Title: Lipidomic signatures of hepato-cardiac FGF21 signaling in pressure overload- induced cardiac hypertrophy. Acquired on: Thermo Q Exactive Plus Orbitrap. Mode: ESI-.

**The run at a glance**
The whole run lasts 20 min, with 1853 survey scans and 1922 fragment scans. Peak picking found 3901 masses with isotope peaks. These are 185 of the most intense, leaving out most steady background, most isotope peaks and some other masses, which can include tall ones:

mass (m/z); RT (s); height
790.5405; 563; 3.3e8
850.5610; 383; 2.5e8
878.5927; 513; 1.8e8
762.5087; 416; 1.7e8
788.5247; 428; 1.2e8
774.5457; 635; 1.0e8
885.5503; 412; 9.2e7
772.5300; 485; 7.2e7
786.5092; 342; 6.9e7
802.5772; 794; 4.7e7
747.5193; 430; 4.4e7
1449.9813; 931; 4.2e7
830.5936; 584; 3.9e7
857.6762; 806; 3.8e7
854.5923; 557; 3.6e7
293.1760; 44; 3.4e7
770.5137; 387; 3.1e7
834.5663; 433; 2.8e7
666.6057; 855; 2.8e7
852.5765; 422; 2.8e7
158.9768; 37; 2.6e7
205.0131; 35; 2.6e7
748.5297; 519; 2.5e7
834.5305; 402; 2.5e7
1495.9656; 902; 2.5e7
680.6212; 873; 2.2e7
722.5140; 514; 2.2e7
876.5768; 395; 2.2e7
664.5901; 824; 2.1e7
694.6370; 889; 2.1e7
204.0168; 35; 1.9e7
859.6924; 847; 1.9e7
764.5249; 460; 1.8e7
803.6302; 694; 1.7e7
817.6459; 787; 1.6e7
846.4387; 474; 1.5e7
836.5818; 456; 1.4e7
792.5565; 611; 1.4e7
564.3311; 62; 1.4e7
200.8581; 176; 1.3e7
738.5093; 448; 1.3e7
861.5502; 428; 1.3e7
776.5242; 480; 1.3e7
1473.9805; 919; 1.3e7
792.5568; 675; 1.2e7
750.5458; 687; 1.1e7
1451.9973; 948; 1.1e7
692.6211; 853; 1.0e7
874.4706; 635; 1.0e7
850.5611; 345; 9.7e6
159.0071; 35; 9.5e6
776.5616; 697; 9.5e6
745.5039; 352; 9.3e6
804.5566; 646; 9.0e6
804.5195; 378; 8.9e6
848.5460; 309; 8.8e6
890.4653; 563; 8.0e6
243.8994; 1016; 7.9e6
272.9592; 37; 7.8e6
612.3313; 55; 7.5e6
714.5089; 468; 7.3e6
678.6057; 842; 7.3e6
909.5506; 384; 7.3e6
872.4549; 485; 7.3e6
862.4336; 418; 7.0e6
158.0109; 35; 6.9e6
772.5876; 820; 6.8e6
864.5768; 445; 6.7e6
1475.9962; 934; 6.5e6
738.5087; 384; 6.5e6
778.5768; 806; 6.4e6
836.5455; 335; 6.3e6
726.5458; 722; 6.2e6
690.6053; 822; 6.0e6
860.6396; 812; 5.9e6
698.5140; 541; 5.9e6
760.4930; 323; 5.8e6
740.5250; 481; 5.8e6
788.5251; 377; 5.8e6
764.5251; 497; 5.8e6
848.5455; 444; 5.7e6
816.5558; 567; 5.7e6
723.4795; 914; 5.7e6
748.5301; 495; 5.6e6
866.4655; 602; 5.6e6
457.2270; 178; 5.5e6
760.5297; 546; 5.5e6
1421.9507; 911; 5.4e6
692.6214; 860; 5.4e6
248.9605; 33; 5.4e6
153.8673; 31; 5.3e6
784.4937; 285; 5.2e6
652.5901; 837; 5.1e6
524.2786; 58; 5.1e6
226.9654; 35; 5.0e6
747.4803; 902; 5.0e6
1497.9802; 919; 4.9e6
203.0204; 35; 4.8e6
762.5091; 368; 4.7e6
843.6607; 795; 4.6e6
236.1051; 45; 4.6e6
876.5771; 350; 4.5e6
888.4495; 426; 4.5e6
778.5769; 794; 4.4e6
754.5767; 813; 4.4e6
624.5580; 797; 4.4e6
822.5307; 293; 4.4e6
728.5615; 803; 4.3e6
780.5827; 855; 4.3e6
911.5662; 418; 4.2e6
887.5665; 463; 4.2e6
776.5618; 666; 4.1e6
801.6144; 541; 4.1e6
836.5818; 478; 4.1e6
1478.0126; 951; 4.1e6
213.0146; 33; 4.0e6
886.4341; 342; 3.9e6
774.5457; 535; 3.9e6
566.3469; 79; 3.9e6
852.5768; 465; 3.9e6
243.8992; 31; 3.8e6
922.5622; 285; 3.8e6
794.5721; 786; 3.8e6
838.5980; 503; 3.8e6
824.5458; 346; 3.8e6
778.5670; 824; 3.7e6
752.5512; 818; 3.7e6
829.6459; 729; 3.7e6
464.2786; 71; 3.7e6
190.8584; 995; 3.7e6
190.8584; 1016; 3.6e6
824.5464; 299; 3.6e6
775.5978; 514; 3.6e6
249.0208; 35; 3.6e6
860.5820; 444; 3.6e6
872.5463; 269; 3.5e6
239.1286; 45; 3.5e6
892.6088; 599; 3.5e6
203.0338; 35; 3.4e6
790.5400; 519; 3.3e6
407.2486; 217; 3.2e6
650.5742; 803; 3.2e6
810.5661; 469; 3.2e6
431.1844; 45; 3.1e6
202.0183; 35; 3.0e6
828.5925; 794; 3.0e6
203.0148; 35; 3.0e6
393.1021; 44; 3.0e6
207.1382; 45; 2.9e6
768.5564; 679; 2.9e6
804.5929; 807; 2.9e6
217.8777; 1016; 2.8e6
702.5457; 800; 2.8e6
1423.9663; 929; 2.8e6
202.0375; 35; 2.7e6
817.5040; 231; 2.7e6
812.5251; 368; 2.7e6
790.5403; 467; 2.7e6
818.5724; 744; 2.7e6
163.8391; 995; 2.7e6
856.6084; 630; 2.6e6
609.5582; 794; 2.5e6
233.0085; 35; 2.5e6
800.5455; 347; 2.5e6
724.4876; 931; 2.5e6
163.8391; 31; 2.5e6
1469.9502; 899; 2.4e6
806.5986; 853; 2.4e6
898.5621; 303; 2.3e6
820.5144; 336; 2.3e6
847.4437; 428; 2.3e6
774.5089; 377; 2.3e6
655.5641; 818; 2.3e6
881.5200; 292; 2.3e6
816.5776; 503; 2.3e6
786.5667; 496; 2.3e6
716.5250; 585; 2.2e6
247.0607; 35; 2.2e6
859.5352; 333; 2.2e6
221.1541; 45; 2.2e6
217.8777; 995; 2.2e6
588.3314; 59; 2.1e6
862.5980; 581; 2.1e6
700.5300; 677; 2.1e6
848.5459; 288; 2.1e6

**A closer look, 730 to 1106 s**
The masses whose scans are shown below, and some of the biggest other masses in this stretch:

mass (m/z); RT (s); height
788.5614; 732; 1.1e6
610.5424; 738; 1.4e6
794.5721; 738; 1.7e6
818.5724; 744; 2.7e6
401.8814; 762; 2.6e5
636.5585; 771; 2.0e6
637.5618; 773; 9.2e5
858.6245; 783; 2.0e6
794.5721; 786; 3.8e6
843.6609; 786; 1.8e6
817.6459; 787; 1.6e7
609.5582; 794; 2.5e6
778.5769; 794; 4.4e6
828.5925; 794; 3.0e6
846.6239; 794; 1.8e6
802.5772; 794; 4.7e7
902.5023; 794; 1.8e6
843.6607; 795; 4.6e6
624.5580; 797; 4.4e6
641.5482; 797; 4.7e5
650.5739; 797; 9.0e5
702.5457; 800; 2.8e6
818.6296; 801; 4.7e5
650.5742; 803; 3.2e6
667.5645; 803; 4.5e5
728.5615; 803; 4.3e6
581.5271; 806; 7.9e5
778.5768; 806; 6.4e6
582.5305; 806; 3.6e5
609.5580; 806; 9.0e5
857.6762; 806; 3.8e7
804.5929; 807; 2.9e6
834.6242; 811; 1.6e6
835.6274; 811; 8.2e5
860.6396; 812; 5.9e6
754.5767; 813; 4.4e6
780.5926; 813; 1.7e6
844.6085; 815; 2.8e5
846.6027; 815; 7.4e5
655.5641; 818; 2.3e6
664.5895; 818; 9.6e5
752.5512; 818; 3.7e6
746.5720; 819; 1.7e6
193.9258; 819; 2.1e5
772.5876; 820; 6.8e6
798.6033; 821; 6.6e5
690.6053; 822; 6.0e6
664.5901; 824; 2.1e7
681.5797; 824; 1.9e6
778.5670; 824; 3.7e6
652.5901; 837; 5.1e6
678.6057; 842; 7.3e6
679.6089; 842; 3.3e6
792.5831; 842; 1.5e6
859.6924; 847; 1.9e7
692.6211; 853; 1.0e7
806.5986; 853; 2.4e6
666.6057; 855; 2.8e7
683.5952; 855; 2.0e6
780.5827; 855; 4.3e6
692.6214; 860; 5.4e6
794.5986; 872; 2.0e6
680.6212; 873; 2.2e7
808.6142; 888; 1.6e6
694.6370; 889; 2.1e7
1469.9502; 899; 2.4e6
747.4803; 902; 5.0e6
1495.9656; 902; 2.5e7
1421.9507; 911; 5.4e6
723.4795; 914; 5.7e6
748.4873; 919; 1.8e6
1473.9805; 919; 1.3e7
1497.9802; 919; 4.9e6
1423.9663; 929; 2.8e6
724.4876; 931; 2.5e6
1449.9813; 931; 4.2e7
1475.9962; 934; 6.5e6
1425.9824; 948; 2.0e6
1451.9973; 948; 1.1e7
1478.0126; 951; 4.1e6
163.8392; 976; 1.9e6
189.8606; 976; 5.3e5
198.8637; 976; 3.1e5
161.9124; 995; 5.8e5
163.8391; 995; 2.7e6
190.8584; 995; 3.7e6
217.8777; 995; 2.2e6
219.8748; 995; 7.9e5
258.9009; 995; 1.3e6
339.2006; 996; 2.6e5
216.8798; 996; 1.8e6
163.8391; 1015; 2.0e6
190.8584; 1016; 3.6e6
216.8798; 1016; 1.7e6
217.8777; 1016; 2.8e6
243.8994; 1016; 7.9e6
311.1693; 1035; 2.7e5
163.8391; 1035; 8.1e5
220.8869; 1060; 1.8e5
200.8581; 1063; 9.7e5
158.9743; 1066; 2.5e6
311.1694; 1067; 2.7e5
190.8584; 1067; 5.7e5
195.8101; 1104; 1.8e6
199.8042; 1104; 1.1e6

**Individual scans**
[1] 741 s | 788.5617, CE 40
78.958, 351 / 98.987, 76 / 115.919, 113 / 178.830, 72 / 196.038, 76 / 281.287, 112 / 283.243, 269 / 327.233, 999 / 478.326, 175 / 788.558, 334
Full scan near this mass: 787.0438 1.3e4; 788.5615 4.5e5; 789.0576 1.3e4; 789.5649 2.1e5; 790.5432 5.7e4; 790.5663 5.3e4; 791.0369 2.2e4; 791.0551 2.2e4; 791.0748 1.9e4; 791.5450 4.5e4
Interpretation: Best ion formula, uncertain: C46H79NO7P-. The call may need more than this one scan.

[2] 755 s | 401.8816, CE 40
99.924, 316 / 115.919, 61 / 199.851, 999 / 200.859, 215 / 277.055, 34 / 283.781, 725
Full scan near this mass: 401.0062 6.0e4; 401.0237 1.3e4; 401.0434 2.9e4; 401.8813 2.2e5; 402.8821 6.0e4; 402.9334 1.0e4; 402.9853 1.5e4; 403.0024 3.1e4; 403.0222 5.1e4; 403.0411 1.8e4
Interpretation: Reads as inorganic or metal-containing ion.

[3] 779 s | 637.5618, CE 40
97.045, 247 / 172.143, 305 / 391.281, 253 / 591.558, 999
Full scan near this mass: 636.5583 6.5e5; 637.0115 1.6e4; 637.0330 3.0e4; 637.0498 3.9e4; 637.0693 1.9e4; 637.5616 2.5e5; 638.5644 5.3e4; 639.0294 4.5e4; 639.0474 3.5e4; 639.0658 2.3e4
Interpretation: Ion formula C39H74NO5-; adduct and structure open. Likely class: Fatty Acyls. The selected precursor is its M+1 isotope peak.

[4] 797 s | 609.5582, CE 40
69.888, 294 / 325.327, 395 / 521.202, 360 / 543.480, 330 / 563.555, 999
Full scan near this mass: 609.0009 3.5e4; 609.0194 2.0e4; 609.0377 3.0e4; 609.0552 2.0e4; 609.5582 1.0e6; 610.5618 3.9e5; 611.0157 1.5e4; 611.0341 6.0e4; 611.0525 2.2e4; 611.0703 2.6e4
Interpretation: Best ion formula, uncertain: C37H73N2O4-. Some main peaks are unassigned, so the spectrum may be mixed.

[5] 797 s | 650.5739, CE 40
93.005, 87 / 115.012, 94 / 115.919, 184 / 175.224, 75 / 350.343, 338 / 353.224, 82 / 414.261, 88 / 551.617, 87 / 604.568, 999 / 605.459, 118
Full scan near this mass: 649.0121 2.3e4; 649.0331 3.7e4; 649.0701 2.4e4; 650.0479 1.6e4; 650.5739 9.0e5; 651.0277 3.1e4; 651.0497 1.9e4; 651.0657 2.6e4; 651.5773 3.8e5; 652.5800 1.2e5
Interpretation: Best ion formula, uncertain: C40H76NO5-. A better scan would help confirm this.

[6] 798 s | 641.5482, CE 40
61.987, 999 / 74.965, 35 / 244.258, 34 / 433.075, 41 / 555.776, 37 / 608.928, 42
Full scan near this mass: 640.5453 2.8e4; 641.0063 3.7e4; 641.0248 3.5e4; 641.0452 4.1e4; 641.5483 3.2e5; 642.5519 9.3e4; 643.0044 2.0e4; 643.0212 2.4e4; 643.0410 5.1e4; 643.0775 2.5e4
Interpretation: Reads as inorganic or metal-containing ion.

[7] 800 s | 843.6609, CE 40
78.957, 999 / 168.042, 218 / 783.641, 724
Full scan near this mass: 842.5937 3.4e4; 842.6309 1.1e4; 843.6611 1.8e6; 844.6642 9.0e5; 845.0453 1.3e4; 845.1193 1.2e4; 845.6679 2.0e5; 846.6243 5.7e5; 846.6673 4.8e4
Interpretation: Ion formula C47H92N2O8P-; adduct and structure open. Some main peaks are unassigned, so the spectrum may be mixed.

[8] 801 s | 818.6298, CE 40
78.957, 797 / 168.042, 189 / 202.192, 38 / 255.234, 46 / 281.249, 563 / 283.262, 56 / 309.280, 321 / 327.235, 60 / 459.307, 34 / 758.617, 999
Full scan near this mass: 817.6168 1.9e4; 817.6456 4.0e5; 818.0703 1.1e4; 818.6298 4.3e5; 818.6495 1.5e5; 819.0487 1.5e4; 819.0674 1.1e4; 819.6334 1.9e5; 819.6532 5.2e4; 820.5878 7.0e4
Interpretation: Assigned product ions: 309.280 C20H37O2-, 281.249 C18H33O2-. Ion formula C45H89NO9P-; adduct and structure open.

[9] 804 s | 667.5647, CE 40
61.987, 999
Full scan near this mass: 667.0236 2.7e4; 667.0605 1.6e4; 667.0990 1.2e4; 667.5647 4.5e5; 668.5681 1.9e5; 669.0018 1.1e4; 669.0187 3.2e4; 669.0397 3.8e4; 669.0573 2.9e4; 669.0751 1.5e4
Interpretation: Reads as inorganic or metal-containing ion.

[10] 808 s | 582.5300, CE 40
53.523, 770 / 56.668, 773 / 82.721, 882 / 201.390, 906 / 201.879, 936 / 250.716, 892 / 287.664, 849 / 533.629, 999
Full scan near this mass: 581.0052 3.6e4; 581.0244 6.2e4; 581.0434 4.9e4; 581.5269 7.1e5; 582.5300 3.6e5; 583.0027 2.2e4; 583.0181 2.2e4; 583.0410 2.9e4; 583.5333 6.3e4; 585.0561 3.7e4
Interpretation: Best ion formula, uncertain: C35H69N2O4-. The selected precursor is its M+1 isotope peak.

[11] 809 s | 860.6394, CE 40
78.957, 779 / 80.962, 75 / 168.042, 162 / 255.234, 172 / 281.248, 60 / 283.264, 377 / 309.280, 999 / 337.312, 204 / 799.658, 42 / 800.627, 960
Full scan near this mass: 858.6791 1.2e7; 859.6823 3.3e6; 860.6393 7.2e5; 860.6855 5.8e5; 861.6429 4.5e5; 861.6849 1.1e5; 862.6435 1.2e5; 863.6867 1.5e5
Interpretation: Assigned ions: 309.280 C20H37O2-, 283.264 C18H35O2-, 255.234 C16H31O2-. Ion formula C47H91NO10P-; adduct and structure open.

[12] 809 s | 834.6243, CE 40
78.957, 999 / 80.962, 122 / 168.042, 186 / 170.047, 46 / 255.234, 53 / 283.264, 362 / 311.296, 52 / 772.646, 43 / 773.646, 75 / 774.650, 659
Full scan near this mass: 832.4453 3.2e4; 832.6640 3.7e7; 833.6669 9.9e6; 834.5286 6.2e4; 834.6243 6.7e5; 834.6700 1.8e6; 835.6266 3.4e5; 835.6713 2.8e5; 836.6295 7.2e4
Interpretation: Best ion formula, uncertain: C45H89NO10P-. The spectrum may be mixed.

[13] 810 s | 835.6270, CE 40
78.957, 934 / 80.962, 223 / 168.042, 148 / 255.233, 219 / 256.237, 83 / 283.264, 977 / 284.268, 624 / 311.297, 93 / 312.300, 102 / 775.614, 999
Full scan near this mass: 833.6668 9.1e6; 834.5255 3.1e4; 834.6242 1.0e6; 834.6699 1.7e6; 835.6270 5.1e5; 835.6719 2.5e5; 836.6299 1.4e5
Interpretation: Best ion formula, uncertain: C45H89NO10P-. The selected precursor is its M+1 isotope peak.

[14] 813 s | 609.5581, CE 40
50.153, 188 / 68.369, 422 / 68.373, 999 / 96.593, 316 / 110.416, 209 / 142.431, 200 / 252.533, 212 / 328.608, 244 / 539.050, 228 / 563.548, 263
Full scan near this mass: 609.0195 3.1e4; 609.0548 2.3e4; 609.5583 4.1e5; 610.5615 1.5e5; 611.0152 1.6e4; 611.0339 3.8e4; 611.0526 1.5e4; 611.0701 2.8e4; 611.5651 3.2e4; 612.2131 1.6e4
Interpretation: Best ion formula, uncertain: C37H73N2O4-. Some main peaks are unassigned, so the spectrum may be mixed.

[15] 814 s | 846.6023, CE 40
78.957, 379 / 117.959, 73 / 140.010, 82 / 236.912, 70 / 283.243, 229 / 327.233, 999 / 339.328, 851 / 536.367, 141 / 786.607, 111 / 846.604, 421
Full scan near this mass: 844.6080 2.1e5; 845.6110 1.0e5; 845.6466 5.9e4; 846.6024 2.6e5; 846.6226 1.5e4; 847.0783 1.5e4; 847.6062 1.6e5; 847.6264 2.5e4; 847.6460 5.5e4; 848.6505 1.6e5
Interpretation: Ion formula C49H85NO8P-; adduct and structure open.

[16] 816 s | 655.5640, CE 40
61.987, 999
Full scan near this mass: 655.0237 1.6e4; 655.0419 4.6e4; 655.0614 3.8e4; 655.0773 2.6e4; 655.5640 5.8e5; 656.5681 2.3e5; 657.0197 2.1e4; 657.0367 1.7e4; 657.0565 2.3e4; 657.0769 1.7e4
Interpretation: Best ion formula, uncertain: C38H75N2O6-. This ion alone may not settle the call. Some main peaks are unassigned, so the spectrum may be mixed.

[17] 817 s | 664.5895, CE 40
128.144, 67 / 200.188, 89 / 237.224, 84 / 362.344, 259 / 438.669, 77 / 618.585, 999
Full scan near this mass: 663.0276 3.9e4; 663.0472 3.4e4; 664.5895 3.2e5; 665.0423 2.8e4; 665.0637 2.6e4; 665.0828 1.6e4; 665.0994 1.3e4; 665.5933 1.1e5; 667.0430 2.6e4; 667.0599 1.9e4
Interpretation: Ion formula C41H78NO5-; adduct and structure open. A better scan would help confirm this.

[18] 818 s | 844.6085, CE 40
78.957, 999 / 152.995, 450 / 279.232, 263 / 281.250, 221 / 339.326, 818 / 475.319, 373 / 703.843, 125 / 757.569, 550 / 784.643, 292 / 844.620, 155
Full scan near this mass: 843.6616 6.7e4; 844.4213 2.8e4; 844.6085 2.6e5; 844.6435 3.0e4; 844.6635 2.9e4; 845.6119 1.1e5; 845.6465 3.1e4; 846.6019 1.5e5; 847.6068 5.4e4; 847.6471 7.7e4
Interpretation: Ion formula C46H87NO10P-; adduct and structure open.

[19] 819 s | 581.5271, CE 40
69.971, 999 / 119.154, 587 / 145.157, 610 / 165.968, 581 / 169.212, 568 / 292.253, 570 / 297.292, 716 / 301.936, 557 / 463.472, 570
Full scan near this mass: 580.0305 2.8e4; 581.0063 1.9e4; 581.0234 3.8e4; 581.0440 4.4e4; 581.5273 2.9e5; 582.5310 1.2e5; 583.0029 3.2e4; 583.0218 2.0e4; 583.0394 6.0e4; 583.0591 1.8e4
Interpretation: Best ion formula, uncertain: C35H69N2O4-. Some main peaks are unassigned, so the spectrum may be mixed.

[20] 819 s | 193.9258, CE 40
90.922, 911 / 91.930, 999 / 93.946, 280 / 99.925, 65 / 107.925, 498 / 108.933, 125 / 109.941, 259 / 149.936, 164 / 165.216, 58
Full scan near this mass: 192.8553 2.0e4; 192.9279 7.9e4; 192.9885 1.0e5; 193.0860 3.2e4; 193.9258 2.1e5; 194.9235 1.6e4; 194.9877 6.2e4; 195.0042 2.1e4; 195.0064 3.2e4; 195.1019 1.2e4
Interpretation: Reads as inorganic or metal-containing ion.

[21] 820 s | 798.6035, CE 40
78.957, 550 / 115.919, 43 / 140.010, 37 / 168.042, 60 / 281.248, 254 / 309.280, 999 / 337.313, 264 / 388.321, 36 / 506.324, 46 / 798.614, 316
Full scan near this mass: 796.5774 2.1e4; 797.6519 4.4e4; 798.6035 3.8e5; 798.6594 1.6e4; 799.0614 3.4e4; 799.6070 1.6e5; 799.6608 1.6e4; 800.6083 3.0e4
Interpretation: Likely formula C45H86NO8P ([M-H]-, ion C45H85NO8P-). A better scan would help confirm this.

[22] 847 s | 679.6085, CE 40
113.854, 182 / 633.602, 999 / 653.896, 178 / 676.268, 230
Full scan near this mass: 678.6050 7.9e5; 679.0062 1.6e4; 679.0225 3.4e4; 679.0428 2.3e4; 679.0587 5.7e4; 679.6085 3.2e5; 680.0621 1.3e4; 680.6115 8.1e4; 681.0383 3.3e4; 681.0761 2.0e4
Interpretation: Reads as inorganic or metal-containing ion.

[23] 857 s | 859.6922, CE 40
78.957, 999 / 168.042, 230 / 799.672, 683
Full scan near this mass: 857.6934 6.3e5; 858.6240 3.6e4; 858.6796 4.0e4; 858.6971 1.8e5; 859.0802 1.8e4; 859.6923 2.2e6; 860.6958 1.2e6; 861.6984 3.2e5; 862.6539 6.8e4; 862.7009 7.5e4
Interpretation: Ion formula C48H96N2O8P-; adduct and structure open. Some main peaks are unassigned, so the spectrum may be mixed.

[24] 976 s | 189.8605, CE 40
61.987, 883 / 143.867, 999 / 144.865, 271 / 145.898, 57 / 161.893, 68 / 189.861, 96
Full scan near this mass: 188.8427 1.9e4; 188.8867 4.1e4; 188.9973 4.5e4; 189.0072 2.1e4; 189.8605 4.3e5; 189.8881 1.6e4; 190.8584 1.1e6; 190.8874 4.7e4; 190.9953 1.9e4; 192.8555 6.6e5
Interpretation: Reads as inorganic or metal-containing ion.

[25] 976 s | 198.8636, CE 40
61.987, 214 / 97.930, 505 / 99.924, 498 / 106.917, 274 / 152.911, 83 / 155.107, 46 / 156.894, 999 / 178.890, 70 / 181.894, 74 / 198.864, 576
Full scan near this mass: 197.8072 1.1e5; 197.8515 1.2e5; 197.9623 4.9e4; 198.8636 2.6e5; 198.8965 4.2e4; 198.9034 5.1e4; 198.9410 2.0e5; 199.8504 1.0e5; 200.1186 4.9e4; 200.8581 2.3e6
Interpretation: Reads as inorganic or metal-containing ion. The spectrum may be mixed.

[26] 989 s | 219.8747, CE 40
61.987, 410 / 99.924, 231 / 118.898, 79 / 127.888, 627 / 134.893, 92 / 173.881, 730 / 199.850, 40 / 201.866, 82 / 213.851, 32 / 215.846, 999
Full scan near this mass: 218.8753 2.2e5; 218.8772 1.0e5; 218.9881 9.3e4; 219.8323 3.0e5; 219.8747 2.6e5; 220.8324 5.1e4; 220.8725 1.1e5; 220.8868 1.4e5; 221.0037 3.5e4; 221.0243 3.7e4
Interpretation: Reads as inorganic or metal-containing ion. The spectrum may be mixed.

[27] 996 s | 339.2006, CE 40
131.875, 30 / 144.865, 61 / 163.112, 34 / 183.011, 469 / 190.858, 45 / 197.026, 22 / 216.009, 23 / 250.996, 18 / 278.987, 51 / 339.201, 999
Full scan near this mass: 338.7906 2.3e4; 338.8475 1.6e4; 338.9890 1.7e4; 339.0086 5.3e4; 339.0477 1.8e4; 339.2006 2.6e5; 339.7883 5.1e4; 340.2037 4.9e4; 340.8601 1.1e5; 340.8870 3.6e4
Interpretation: Peaks explained: 183.011 C8H7O3S-, 163.112 C11H15O-. Likely formula C19H32O3S ([M-H]-, ion C19H31O3S-). Likely class: Benzene and substituted derivatives.
Structure candidates for C19H32O3S [M-H]-, most likely first: 0.07 4-tridecan-3-ylbenzenesulfonic acid, CCCCCCCCCCC(CC)c1ccc(S(=O)(=O)O)cc1; 0.05 4-tridecan-5-ylbenzenesulfonic acid, CCCCCCCCC(CCCC)c1ccc(S(=O)(=O)O)cc1; 0.03 4-tridecan-7-ylbenzenesulfonic acid, CCCCCCC(CCCCCC)c1ccc(S(=O)(=O)O)cc1; 0.85 none of these

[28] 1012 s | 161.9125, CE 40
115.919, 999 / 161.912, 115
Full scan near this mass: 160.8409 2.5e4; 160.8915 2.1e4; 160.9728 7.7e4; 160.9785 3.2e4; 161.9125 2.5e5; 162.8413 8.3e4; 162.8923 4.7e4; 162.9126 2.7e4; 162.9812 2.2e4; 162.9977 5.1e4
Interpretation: Reads as inorganic or metal-containing ion.

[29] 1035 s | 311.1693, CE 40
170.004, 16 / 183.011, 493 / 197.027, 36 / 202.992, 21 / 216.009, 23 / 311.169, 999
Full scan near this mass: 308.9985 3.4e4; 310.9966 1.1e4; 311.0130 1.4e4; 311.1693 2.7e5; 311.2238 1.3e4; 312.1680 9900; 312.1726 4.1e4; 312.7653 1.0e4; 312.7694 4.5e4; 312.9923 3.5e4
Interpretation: Likely formula C17H28O3S ([M-H]-, ion C17H27O3S-). Likely class: Benzene and substituted derivatives.
Structure candidates for C17H28O3S [M-H]-, most likely first: 0.13 4-undecan-3-ylbenzenesulfonic acid, CCCCCCCCC(CC)c1ccc(S(=O)(=O)O)cc1; 0.11 4-undecan-6-ylbenzenesulfonic acid, CCCCCC(CCCCC)c1ccc(S(=O)(=O)O)cc1; 0.07 C11-LAS, CCCCCCC(CCCC)c1ccc(S(=O)(=O)O)cc1; 0.07 4-undecan-2-ylbenzenesulfonic acid, CCCCCCCCCC(C)c1ccc(S(=O)(=O)O)cc1; 0.62 none of these

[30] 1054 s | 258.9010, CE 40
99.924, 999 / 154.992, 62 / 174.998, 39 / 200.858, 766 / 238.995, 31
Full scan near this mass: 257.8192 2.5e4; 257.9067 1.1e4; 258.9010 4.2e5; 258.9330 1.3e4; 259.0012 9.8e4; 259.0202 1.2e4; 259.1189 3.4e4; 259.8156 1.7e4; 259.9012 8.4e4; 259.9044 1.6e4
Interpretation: Reads as inorganic or metal-containing ion.

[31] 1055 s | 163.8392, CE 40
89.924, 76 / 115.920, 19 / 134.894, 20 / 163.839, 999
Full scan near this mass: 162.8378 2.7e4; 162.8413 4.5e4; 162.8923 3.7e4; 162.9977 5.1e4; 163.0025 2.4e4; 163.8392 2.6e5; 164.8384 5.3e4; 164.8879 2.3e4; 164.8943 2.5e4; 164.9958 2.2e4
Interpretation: Reads as inorganic or metal-containing ion.

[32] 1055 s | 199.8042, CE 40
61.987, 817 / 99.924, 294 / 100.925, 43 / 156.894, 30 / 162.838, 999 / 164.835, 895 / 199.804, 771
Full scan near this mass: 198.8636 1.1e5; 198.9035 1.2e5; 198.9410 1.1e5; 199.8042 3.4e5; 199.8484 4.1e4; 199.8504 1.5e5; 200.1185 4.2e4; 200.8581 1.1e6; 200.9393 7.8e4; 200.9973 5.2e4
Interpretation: Reads as inorganic or metal-containing ion.

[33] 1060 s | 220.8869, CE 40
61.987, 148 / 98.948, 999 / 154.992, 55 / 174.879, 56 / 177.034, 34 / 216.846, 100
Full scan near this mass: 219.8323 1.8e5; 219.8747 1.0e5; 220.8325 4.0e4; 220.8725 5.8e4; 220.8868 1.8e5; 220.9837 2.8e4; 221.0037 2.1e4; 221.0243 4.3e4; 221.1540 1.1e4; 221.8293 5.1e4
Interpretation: Reads as inorganic or metal-containing ion. The spectrum may be mixed.

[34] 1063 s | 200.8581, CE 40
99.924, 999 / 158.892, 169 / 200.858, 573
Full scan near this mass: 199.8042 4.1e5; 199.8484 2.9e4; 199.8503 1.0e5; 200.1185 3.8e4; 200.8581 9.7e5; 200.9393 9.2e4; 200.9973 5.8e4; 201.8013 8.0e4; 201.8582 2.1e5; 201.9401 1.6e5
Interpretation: Reads as inorganic or metal-containing ion.

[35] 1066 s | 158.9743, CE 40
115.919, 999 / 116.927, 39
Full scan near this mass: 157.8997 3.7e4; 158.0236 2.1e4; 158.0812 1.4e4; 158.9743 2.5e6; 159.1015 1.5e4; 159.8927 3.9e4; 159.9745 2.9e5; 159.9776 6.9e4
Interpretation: Reads as inorganic or metal-containing ion.

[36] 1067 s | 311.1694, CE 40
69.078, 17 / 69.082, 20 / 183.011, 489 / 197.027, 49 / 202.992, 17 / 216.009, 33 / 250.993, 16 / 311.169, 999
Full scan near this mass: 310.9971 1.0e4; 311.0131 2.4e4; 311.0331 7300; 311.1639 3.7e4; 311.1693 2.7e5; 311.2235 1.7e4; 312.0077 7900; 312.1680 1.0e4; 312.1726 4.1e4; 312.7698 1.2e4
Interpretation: Best ion formula, uncertain: C17H27O3S-. The call may need more than this one scan.
Structure candidates for C17H28O3S [M-H]-, most likely first: 0.05 C11-LAS, CCCCCCC(CCCC)c1ccc(S(=O)(=O)O)cc1; 0.04 4-undecan-3-ylbenzenesulfonic acid, CCCCCCCCC(CC)c1ccc(S(=O)(=O)O)cc1; 0.03 4-undecan-2-ylbenzenesulfonic acid, CCCCCCCCCC(C)c1ccc(S(=O)(=O)O)cc1; 0.88 none of these

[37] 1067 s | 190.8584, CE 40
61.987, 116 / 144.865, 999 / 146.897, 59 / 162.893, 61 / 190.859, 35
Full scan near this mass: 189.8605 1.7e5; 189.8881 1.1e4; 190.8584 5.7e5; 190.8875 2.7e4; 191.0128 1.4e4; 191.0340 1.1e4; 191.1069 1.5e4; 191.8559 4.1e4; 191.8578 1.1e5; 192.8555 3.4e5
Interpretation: Reads as inorganic or metal-containing ion.

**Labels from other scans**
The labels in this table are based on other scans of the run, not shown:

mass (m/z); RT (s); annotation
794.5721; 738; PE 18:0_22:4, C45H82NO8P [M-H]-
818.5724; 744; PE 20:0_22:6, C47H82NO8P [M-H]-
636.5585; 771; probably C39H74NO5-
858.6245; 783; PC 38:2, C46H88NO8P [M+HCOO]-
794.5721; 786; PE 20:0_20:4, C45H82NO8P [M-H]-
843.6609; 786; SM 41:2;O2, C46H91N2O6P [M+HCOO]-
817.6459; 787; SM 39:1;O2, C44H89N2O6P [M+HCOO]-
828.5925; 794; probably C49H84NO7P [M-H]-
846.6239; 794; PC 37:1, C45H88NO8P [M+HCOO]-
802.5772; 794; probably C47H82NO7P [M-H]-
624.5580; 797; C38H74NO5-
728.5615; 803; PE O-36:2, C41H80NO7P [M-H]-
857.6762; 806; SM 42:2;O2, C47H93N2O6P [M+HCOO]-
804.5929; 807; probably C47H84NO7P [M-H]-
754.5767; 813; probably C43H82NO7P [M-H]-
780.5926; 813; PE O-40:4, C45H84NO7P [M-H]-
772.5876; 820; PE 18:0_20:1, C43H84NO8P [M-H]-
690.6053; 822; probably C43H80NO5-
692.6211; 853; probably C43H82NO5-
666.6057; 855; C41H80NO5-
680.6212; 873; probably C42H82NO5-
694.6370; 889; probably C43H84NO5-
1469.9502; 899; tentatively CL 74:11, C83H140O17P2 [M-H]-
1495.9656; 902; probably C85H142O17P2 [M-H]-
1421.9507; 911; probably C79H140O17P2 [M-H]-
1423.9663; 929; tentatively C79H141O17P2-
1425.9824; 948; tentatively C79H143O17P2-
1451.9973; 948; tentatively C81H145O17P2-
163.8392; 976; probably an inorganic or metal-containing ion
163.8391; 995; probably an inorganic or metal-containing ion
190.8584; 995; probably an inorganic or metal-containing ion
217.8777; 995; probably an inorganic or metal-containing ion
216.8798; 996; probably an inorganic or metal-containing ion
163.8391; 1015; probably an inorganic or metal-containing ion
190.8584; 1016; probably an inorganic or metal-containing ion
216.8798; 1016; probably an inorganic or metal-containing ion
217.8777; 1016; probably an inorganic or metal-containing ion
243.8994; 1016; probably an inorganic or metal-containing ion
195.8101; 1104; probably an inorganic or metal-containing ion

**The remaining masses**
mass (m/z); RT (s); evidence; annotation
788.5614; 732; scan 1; tentatively C46H79NO7P-
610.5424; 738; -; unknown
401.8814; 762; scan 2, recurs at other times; probably an inorganic or metal-containing ion (perhaps background, or a peak's tail)
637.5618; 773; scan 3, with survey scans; probably an isotope peak of 636.5585
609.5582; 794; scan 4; tentatively C37H73N2O4- (the spectrum may be mixed)
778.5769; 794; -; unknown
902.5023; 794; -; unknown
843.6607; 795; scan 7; probably C47H92N2O8P- (the spectrum may be mixed)
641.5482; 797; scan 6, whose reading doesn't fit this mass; unknown
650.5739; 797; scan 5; tentatively C40H76NO5-
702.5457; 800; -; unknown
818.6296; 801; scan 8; probably C45H89NO9P-
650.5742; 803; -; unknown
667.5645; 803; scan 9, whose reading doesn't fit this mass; unknown
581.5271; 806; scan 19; tentatively C35H69N2O4- (the spectrum may be mixed)
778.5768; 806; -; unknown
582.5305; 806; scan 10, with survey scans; probably an isotope peak of 581.5271
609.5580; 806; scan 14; tentatively C37H73N2O4- (the spectrum may be mixed)
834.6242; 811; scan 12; tentatively C45H89NO10P- (the spectrum may be mixed)
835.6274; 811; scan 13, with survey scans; probably an isotope peak of 834.6242
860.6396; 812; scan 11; probably C47H91NO10P-
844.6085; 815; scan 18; probably C46H87NO10P-
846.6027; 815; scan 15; probably C49H85NO8P-
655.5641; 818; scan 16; tentatively C38H75N2O6- (the spectrum may be mixed)
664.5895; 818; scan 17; probably C41H78NO5-
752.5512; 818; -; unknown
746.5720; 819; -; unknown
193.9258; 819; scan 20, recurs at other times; probably an inorganic or metal-containing ion (perhaps background, or a peak's tail)
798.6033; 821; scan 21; probably C45H86NO8P [M-H]-
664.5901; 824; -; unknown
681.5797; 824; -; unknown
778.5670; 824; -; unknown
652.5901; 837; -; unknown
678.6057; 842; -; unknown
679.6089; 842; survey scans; probably an isotope peak of 678.6057
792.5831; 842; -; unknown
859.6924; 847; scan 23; probably C48H96N2O8P- (the spectrum may be mixed)
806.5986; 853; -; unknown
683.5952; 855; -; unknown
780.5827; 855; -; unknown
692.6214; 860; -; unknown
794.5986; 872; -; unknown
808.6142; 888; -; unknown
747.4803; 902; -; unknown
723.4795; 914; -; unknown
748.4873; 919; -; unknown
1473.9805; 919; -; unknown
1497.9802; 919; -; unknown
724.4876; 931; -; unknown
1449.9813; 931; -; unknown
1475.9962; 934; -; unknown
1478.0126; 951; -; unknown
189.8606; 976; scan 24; probably an inorganic or metal-containing ion
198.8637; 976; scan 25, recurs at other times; probably an inorganic or metal-containing ion (perhaps background, or a peak's tail)
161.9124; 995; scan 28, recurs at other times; probably an inorganic or metal-containing ion (perhaps background, or a peak's tail)
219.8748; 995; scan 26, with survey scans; probably an isotope peak of 217.8777
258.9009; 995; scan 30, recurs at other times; probably an inorganic or metal-containing ion (perhaps background, or a peak's tail)
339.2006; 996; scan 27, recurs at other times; probably C19H32O3S [M-H]- (perhaps background, or a peak's tail)
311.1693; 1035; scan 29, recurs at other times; probably C17H28O3S [M-H]- (perhaps background, or a peak's tail)
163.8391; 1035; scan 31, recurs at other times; probably an inorganic or metal-containing ion (perhaps background, or a peak's tail)
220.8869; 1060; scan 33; probably an inorganic or metal-containing ion
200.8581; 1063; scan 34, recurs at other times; probably an inorganic or metal-containing ion (perhaps background, or a peak's tail)
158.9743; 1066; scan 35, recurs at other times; probably an inorganic or metal-containing ion (perhaps background, or a peak's tail)
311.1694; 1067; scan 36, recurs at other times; tentatively C17H27O3S- (perhaps background, or a peak's tail)
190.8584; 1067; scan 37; probably an inorganic or metal-containing ion
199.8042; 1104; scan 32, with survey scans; probably an isotope peak of 197.8072